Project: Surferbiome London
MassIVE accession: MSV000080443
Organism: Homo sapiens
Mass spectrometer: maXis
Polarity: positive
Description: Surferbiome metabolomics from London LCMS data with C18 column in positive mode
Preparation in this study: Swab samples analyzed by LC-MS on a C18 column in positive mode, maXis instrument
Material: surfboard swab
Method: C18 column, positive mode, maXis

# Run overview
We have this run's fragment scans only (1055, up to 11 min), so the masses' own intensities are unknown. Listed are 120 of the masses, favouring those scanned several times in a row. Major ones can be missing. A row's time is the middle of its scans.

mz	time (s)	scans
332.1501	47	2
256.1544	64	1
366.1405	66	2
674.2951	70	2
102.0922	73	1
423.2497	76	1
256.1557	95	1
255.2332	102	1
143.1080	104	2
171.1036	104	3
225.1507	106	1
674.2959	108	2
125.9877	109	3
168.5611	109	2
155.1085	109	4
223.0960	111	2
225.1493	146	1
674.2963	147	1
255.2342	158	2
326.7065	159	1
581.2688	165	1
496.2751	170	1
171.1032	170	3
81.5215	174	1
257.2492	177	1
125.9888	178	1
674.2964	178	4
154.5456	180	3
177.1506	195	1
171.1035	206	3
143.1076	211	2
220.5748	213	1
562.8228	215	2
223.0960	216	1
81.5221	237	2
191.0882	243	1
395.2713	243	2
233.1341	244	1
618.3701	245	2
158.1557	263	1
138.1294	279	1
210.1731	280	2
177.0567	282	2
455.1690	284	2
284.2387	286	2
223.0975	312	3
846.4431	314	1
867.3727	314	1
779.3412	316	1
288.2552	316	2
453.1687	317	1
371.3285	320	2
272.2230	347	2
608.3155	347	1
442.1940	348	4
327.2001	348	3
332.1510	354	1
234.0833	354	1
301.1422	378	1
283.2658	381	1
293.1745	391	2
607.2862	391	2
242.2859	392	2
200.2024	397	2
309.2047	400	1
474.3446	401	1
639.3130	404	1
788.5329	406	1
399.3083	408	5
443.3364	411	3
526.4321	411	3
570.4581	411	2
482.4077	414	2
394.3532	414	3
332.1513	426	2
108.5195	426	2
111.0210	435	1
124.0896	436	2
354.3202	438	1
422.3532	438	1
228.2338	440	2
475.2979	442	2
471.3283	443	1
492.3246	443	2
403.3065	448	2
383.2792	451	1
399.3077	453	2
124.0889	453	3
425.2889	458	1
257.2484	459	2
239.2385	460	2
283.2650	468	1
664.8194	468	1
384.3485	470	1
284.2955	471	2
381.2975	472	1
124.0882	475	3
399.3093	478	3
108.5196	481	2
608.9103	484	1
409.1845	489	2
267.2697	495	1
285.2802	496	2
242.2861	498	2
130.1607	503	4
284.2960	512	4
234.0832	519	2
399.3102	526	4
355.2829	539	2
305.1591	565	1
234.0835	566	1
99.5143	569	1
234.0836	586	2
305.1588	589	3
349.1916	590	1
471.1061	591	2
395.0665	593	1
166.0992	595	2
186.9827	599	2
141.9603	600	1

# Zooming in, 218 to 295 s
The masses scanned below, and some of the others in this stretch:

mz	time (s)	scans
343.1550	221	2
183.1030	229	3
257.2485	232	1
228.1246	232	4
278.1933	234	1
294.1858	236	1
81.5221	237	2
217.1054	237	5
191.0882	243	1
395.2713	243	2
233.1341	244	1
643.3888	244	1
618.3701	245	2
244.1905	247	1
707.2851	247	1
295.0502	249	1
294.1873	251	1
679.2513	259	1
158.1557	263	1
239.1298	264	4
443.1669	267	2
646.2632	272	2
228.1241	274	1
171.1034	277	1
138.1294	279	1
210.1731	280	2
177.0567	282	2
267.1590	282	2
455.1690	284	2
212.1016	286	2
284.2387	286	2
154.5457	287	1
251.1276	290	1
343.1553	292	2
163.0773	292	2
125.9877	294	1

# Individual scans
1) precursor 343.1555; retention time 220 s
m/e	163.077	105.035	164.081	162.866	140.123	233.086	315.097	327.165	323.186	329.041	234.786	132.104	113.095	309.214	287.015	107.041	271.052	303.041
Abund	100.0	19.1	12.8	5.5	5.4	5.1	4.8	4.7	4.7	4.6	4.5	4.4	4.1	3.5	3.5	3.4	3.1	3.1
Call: Ion formula C20H23O5+; adduct and structure open. This scan alone may not settle the call. Some main peaks are unassigned, so the spectrum may be mixed.

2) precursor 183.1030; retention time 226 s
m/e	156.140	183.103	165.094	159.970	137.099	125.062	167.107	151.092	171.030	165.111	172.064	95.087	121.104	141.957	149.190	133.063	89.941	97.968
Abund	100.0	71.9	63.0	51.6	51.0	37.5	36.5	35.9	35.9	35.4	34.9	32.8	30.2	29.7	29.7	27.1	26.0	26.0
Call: Low-mass fragments fit 167.107 C10H15O2+. Formula: undetermined. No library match.

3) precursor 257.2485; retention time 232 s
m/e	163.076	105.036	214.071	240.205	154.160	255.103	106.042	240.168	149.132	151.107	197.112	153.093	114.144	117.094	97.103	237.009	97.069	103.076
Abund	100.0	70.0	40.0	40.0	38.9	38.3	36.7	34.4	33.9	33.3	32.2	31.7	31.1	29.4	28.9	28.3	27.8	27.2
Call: Formula: undetermined. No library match.

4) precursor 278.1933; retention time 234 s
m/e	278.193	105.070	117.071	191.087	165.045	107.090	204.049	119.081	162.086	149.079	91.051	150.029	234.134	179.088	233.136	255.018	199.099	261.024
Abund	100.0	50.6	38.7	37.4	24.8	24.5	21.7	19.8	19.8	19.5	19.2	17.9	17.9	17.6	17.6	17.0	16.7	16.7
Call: Low-mass fragments fit 105.070 C8H9+. Formula: undetermined. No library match.

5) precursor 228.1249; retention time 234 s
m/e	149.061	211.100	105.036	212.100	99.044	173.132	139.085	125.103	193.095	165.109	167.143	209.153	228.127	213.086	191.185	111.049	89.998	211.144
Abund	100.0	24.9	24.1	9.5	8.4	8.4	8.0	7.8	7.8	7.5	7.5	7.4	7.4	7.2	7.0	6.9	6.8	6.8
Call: Ion formula probably C11H18NO4+. This scan alone may not settle the call.

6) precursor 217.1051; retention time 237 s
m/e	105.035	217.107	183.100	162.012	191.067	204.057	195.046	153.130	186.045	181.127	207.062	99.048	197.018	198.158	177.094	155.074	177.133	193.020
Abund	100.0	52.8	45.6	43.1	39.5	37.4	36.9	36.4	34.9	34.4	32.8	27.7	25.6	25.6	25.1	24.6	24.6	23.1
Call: Mass differences fit HCl to 181.127. Formula: undetermined. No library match.

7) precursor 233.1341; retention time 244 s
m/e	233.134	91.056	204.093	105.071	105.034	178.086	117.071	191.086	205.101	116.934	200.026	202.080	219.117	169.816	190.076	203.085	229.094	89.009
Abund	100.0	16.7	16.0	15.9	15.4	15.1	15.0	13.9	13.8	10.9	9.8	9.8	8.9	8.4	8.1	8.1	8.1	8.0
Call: The ion at 117.071 would be the monomer if this is a proton-bound dimer. Mass differences fit C2H4 to 205.101, C3H6 to 191.086. Formula: undetermined. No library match.

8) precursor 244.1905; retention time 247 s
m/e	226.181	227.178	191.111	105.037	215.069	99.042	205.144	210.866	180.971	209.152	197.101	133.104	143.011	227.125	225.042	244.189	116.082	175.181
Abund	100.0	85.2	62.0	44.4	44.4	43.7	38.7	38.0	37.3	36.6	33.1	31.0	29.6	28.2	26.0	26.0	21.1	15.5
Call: Mass differences fit H2O + NH3 to 209.152. Ion formula probably C13H26NO3+. This ion alone may not settle the call. Some main peaks are unassigned, so the spectrum may be mixed.

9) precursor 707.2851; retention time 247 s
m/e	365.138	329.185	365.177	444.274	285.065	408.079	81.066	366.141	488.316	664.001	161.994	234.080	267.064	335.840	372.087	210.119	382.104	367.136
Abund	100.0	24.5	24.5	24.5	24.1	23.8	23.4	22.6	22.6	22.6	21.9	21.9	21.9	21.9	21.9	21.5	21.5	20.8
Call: Formula: undetermined. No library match.

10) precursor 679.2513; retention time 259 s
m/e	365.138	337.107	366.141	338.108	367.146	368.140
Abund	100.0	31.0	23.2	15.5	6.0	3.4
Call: Formula candidates: C38H40NaO10+, score 0.11. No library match.

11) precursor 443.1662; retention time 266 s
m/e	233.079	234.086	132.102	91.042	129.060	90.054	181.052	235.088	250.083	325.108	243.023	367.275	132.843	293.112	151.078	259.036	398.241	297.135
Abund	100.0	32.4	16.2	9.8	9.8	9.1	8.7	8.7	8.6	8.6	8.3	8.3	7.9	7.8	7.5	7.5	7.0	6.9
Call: Ion formula probably C22H28NaO8+. This scan alone may not settle the call. (p = 0.78)

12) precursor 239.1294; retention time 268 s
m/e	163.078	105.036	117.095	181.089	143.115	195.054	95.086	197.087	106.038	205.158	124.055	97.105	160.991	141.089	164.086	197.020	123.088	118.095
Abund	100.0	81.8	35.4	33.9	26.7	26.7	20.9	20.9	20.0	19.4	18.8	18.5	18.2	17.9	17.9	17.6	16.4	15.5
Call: Ion formula C13H19O4+; adduct and structure open. This scan alone may not settle the call. Some main peaks are unassigned, so the spectrum may be mixed.

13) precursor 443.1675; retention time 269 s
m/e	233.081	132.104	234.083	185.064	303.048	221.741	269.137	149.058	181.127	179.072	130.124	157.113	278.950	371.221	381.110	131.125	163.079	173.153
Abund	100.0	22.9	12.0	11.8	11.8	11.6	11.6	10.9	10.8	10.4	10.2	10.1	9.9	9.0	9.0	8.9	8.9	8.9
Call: Ion formula probably C22H28NaO8+. This scan alone may not settle the call.

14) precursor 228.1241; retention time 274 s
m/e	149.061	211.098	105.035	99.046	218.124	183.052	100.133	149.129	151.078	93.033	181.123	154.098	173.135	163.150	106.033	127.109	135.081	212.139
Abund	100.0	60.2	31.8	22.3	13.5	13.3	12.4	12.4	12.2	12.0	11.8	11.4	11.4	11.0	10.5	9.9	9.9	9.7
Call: Ion formula probably C11H18NO4+. The call may need more than this one scan.

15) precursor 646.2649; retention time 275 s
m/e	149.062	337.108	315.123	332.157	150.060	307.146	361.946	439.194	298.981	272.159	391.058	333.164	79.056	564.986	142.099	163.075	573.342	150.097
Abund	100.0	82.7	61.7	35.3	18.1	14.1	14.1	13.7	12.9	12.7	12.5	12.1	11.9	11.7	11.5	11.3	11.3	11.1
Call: Ion formula probably C36H40NO10+. This ion alone may not settle the call.

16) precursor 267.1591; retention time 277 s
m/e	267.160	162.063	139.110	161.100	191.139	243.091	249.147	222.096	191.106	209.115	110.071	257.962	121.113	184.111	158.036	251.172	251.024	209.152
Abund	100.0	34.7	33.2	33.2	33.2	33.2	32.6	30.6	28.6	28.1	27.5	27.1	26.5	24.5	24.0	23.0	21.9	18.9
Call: Mass differences fit H2O to 249.147. Assigned product ions: 249.147 C15H21O3+, 209.152 C13H21O2+, 191.106 C12H15O2+, 139.110 C9H15O+. Ion formula probably C15H23O4+. Some main peaks are unassigned, so the spectrum may be mixed.

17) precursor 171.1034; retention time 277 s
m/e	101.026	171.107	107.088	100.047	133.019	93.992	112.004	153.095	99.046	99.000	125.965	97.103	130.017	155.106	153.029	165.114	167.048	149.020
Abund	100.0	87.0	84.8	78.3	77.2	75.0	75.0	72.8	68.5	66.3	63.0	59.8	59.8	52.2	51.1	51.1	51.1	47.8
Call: Mass differences fit C2H2O3 to 97.103. Formula: undetermined. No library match.

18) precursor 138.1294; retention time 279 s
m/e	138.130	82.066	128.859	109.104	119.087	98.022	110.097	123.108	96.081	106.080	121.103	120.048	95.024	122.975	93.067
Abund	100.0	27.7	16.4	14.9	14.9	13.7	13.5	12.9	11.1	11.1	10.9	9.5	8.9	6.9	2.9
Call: Mass differences fit NH3 to 121.103, C2H4 to 110.097, C3H6 to 96.081, C4H8 to 82.066. Low-mass fragments fit 96.081 C6H10N+. Formula: undetermined. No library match.

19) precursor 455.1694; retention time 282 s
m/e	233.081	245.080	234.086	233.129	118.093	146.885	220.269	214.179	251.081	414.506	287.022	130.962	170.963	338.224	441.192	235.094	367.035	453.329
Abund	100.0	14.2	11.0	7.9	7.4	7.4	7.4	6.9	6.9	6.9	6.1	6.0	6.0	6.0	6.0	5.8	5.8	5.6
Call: Ion formula probably C23H28NaO8+. This scan alone may not settle the call. (p = 0.82)

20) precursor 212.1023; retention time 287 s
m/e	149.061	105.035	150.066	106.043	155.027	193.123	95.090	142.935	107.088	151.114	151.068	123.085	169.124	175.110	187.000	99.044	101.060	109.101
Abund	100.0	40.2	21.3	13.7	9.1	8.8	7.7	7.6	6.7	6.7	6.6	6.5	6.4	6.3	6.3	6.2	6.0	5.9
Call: Low-mass fragments fit 101.060 C5H9O2+, 99.044 C5H7O2+. Formula: undetermined. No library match.

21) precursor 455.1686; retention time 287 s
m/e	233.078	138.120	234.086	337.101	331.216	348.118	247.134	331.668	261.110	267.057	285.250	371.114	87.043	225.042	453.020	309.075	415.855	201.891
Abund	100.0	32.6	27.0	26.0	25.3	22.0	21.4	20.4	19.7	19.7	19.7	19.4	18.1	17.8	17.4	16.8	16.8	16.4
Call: Assigned ions: 337.101 C18H18NaO5+, 233.078 C11H14NaO4+. Ion formula probably C23H28NaO8+.

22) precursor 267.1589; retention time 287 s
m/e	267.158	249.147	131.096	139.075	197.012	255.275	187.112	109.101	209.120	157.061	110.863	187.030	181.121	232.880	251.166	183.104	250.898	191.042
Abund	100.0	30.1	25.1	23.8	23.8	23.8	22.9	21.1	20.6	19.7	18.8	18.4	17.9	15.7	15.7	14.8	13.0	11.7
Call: Mass differences fit H2O to 249.147. Assigned ions: 249.147 C15H21O3+, 187.112 C13H15O+, 139.075 C8H11O2+. Ion formula probably C15H23O4+.

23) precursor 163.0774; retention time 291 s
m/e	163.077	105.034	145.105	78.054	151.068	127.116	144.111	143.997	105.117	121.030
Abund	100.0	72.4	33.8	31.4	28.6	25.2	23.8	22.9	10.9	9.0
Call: Mass differences fit C3H6 to 121.030. Formula: undetermined. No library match.

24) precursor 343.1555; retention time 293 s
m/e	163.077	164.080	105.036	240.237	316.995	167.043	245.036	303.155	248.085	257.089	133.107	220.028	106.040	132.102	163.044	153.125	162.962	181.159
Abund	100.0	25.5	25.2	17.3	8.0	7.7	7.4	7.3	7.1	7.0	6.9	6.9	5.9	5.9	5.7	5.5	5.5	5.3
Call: Ion formula probably C20H23O5+. Some main peaks are unassigned, so the spectrum may be mixed.

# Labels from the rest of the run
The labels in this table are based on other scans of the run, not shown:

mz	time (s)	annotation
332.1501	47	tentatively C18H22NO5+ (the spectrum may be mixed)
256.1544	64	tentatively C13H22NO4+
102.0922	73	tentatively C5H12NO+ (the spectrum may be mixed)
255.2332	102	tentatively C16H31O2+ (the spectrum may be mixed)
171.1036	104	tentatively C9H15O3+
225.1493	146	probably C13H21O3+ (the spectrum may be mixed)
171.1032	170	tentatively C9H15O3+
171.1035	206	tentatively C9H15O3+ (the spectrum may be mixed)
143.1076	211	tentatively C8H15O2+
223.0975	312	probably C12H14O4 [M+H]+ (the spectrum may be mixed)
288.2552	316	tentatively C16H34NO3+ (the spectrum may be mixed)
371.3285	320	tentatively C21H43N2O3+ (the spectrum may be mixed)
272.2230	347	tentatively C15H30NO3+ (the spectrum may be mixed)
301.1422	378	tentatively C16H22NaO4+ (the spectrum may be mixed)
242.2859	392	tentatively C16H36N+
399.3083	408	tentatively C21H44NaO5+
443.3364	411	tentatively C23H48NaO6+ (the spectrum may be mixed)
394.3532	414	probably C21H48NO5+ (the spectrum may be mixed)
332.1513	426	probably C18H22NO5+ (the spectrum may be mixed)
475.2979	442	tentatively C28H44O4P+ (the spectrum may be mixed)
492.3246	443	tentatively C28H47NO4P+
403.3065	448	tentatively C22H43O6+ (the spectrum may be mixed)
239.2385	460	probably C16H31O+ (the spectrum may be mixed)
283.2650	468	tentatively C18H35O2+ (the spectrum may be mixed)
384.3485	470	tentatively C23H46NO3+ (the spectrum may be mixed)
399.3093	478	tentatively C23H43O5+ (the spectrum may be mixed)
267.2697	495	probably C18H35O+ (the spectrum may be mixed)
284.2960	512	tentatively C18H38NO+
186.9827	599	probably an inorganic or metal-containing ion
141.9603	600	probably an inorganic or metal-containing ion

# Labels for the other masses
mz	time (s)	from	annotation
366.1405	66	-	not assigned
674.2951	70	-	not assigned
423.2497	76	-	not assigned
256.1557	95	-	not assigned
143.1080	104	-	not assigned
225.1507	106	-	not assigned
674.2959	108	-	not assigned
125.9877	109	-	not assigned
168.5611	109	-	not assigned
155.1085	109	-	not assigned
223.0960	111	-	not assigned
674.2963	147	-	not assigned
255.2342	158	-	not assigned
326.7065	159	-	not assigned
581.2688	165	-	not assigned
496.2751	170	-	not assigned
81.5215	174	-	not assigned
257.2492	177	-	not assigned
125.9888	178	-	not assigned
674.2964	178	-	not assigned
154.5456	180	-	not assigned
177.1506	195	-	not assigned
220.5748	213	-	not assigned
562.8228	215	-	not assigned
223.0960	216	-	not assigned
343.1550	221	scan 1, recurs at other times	probably C20H23O5+ (the spectrum may be mixed) (perhaps background, or a peak's tail)
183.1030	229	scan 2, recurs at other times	not assigned (perhaps background, or a peak's tail)
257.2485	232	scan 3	not assigned
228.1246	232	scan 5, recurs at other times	tentatively C11H18NO4+ (perhaps background, or a peak's tail)
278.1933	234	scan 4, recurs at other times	not assigned (perhaps background, or a peak's tail)
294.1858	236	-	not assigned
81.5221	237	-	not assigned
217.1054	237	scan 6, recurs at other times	not assigned (perhaps background, or a peak's tail)
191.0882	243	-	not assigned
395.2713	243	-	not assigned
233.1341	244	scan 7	not assigned
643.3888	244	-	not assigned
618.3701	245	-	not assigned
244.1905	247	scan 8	tentatively C13H26NO3+ (the spectrum may be mixed)
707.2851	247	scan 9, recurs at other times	not assigned (perhaps background, or a peak's tail)
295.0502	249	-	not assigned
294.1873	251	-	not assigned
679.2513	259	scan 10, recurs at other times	not assigned (perhaps background, or a peak's tail)
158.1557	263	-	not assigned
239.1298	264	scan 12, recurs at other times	probably C13H19O4+ (the spectrum may be mixed) (perhaps background, or a peak's tail)
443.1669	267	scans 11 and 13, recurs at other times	tentatively C22H28NaO8+ (perhaps background, or a peak's tail)
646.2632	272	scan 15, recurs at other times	tentatively C36H40NO10+ (perhaps background, or a peak's tail)
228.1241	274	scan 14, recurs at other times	tentatively C11H18NO4+ (perhaps background, or a peak's tail)
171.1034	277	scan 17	not assigned
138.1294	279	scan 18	not assigned
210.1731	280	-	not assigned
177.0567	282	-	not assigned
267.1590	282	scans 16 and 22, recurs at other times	tentatively C15H23O4+ (the spectrum may be mixed) (perhaps background, or a peak's tail)
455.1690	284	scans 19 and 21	tentatively C23H28NaO8+
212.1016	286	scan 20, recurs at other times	not assigned (perhaps background, or a peak's tail)
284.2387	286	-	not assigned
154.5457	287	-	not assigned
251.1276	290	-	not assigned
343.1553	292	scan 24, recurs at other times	tentatively C20H23O5+ (the spectrum may be mixed) (perhaps background, or a peak's tail)
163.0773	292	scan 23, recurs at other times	not assigned (perhaps background, or a peak's tail)
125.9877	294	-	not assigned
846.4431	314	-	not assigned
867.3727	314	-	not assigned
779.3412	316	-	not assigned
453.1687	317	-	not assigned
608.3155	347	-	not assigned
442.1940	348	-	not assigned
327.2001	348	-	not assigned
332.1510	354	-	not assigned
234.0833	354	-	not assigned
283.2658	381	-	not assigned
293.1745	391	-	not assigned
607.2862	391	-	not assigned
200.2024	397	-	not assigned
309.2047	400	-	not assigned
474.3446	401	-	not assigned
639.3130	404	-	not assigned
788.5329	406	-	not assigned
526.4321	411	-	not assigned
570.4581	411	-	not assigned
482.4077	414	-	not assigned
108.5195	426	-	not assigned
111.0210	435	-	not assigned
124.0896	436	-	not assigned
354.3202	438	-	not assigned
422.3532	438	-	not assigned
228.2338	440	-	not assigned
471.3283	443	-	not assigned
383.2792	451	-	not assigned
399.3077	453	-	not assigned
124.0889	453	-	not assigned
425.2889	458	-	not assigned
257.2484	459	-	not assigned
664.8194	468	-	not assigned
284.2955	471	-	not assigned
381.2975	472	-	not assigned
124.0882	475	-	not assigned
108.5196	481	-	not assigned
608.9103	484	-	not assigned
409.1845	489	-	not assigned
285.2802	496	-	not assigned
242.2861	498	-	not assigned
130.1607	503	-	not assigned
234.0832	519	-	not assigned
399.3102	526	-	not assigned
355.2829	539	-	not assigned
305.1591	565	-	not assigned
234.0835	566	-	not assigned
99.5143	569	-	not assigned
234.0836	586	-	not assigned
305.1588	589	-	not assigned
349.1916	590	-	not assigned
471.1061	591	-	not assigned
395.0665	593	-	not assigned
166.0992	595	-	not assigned